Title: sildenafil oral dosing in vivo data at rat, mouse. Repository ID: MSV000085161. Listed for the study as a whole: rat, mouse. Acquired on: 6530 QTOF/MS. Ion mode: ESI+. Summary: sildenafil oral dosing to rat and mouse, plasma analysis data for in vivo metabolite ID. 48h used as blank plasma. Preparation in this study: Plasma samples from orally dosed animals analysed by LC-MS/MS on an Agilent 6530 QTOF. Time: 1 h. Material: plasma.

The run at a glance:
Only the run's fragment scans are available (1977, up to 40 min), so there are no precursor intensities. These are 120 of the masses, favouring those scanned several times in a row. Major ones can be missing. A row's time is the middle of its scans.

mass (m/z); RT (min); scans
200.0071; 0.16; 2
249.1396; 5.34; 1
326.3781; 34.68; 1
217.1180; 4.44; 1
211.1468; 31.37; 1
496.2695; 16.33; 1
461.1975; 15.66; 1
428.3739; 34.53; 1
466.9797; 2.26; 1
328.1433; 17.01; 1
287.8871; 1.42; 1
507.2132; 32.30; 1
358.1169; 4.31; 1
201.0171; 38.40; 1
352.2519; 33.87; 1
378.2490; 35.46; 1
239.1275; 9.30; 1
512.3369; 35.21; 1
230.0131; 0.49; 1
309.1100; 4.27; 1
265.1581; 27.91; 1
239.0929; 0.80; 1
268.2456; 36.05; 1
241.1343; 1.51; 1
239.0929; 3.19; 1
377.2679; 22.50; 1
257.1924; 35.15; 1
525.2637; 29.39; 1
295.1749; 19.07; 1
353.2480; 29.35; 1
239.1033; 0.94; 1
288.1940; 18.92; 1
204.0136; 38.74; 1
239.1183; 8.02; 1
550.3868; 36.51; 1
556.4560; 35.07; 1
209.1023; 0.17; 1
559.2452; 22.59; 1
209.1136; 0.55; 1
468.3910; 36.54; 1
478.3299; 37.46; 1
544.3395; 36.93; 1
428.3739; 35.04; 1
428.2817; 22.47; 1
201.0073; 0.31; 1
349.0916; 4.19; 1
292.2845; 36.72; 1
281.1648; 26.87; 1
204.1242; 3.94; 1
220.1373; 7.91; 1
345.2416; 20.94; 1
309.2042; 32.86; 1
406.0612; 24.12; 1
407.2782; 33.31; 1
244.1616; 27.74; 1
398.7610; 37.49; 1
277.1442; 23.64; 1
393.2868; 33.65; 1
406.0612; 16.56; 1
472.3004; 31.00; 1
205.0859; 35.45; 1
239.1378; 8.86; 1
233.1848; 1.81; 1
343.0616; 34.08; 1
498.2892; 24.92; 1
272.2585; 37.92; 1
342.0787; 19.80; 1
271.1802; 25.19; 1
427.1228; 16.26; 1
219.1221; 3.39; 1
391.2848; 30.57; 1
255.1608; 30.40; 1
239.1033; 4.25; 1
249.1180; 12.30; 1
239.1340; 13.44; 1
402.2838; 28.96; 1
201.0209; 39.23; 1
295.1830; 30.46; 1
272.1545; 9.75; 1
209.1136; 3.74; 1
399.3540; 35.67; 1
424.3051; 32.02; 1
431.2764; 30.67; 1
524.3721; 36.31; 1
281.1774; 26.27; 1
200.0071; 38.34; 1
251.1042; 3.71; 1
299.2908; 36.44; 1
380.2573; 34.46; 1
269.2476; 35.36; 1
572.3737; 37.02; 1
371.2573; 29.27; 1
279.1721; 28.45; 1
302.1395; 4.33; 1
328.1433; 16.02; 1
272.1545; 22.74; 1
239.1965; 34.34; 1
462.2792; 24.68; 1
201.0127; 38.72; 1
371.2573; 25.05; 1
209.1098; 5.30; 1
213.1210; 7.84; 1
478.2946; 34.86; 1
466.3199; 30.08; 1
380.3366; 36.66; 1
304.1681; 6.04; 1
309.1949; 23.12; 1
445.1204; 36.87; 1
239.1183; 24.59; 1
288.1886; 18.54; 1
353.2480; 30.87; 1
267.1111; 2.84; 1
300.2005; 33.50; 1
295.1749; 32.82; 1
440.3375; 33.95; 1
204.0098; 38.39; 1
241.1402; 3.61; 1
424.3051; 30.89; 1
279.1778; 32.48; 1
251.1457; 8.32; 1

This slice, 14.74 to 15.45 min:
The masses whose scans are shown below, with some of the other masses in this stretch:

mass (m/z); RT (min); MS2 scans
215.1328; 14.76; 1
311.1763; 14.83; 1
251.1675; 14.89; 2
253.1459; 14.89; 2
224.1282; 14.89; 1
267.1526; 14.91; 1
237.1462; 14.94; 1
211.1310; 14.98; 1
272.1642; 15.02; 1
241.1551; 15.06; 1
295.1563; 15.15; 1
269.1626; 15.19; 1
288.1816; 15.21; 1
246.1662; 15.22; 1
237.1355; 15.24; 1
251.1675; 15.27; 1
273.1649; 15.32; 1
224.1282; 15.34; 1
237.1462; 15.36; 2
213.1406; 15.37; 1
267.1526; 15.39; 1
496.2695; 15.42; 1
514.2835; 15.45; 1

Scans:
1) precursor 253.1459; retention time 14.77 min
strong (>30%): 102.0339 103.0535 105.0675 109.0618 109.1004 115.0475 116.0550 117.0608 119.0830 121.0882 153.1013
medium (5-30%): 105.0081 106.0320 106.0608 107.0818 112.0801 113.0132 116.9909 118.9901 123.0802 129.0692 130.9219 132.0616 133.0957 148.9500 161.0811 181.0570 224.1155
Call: Fragments with one fitting formula: 102.0339 C7H4N+. No formula scored well. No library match.

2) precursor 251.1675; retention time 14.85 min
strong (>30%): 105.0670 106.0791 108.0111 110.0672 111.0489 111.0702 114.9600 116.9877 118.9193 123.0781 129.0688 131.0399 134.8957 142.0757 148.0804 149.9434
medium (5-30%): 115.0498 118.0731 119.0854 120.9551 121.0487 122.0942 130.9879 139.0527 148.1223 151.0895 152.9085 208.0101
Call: No formula scored well. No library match.

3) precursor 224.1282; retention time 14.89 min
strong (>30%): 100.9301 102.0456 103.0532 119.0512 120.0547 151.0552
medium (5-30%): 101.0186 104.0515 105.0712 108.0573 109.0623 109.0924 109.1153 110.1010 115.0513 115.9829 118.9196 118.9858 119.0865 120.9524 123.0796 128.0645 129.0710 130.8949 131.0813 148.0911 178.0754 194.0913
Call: Ion formula probably C12H18NO3+. Some main peaks are unassigned, so the spectrum may be mixed.

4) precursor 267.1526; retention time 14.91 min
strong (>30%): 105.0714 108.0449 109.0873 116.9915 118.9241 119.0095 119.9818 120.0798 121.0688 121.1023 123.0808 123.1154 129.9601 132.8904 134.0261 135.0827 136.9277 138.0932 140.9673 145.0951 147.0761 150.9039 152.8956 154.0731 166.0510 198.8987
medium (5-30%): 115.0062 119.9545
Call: Fragments with one fitting formula: 121.1023 C9H13+, 108.0449 C6H6NO+. No formula scored well. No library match.

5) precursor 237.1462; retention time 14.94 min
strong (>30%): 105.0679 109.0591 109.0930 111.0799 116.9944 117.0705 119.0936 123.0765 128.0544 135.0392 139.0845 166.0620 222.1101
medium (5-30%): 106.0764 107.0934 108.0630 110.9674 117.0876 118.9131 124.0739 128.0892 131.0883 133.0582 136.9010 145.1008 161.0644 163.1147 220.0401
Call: Ion formula probably C12H22NaO3+. Some main peaks are unassigned, so the spectrum may be mixed.

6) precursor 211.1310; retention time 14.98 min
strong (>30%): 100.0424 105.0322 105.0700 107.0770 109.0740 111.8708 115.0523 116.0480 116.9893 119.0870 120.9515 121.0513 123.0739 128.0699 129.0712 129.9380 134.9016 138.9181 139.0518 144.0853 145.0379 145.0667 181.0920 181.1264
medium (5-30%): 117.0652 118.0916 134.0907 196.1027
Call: Fragments with one fitting formula: 105.0700 C8H9+. No formula scored well. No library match.

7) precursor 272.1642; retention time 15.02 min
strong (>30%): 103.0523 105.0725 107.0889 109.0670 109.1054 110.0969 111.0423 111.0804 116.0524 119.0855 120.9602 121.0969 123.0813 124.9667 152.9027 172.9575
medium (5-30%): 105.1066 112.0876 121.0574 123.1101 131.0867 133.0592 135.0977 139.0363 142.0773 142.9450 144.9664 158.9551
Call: Ion formula probably C17H22NO2+. Some main peaks are unassigned, so the spectrum may be mixed.

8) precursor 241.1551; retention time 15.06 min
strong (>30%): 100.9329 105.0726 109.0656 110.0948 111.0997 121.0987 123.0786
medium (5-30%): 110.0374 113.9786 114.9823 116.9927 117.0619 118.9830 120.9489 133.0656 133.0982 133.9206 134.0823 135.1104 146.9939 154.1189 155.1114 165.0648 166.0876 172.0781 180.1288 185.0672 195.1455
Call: Ion formula probably C12H21N2O3+. Some main peaks are unassigned, so the spectrum may be mixed.

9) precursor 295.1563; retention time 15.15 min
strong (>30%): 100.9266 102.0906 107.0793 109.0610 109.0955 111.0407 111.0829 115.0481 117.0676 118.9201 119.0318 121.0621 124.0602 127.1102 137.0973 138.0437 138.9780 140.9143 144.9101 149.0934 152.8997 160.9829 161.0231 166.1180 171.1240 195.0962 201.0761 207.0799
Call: Fragments with one fitting formula: 171.1240 C7H15N4O+. No formula scored well. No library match.

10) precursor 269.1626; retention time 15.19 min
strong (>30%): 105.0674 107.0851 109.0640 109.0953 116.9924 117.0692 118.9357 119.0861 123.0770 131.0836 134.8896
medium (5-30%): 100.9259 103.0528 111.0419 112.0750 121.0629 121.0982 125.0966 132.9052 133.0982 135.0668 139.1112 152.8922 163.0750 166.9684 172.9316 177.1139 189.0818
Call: Fragments with one fitting formula: 125.0966 C8H13O+, 119.0861 C9H11+, 107.0851 C8H11+. No formula scored well. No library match.

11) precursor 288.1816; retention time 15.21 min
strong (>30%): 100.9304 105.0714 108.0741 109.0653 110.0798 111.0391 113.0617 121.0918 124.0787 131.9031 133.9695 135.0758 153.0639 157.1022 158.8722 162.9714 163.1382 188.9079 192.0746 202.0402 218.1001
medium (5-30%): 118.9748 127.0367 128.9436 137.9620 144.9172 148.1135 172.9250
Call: Fragments with one fitting formula: 109.0653 C7H9O+. No formula scored well. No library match.

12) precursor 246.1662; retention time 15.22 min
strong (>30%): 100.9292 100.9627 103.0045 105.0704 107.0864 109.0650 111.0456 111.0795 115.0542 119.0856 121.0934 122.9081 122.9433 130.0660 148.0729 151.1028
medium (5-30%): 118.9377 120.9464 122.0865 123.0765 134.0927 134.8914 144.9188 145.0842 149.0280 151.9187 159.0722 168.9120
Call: No formula scored well. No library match.

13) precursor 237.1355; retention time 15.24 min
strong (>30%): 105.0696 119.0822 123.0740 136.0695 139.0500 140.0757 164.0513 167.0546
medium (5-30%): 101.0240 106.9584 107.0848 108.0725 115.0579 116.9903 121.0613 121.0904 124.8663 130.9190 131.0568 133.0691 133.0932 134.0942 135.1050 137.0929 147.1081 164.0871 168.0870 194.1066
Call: Fragments with one fitting formula: 139.0500 C6H7N2O2+, 105.0696 C8H9+. No formula scored well. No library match.

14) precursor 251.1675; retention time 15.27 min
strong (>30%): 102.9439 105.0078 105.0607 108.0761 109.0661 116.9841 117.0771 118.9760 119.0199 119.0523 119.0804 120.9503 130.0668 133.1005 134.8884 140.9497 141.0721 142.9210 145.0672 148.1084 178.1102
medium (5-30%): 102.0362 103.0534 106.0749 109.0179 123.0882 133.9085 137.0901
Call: No formula scored well. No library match.

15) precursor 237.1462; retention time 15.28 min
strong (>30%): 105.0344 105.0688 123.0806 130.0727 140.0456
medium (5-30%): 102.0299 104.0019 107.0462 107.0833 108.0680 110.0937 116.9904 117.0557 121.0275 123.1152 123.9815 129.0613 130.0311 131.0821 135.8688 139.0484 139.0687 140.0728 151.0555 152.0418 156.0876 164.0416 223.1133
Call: Ion formula probably C12H22NaO3+. The call may need more than this one scan. Some main peaks are unassigned, so the spectrum may be mixed.

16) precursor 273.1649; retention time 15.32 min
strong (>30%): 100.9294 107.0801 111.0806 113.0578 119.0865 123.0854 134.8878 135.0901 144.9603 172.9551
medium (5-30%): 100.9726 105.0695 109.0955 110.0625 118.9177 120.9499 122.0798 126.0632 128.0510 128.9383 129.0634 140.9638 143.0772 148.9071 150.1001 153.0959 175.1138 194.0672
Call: Fragments with one fitting formula: 105.0695 C8H9+. No formula scored well. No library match.

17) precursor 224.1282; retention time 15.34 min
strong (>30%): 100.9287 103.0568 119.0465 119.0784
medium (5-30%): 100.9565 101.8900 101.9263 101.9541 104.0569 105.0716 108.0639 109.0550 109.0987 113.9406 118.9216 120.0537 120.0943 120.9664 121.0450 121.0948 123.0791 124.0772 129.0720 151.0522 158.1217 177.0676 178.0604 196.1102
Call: Ion formula probably C12H18NO3+. Some main peaks are unassigned, so the spectrum may be mixed.

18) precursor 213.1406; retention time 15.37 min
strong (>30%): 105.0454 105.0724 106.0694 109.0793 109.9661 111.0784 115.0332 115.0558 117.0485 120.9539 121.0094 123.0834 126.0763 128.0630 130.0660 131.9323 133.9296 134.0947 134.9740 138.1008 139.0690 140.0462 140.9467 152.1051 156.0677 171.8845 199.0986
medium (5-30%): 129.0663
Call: Fragments with one fitting formula: 130.0660 C9H8N+, 105.0454 C6H5N2+. Commonly read as 130.0660 (indole methylene), though other structures fit. No formula scored well. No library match.

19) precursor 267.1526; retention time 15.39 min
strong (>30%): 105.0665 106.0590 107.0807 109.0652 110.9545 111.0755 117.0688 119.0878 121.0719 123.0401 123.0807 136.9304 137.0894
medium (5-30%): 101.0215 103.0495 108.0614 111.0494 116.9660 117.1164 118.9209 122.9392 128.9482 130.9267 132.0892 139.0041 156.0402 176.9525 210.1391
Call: Fragments with one fitting formula: 109.0652 C7H9O+. No formula scored well. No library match.

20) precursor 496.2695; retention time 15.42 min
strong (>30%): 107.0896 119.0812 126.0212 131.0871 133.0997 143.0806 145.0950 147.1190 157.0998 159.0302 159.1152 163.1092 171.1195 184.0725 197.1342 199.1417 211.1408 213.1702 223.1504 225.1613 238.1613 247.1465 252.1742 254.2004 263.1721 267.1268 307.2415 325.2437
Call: Fragments with one fitting formula: 119.0812 C4H11N2O2+. No formula scored well. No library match.

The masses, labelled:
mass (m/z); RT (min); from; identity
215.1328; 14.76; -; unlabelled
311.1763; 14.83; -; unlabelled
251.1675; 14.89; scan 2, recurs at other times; unlabelled (perhaps background, or a peak's tail)
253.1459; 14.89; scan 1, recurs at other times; unlabelled (perhaps background, or a peak's tail)
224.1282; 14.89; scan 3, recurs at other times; tentatively C12H18NO3+ (the spectrum may be mixed) (perhaps background, or a peak's tail)
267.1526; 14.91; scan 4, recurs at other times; unlabelled (perhaps background, or a peak's tail)
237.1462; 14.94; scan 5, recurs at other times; tentatively C12H22NaO3+ (the spectrum may be mixed) (perhaps background, or a peak's tail)
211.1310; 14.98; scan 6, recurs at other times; unlabelled (perhaps background, or a peak's tail)
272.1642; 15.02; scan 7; tentatively C17H22NO2+ (the spectrum may be mixed)
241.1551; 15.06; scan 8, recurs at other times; tentatively C12H21N2O3+ (the spectrum may be mixed) (perhaps background, or a peak's tail)
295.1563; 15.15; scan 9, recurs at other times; unlabelled (perhaps background, or a peak's tail)
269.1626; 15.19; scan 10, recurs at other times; unlabelled (perhaps background, or a peak's tail)
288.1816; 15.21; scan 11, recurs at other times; unlabelled (perhaps background, or a peak's tail)
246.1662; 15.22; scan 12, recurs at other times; unlabelled (perhaps background, or a peak's tail)
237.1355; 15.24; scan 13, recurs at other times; unlabelled (perhaps background, or a peak's tail)
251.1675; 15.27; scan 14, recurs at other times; unlabelled (perhaps background, or a peak's tail)
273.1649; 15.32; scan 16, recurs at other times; unlabelled (perhaps background, or a peak's tail)
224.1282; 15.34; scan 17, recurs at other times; tentatively C12H18NO3+ (the spectrum may be mixed) (perhaps background, or a peak's tail)
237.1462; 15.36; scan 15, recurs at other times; tentatively C12H22NaO3+ (the spectrum may be mixed) (perhaps background, or a peak's tail)
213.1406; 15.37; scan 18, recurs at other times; unlabelled (perhaps background, or a peak's tail)
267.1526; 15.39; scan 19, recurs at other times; unlabelled (perhaps background, or a peak's tail)
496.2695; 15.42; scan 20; unlabelled
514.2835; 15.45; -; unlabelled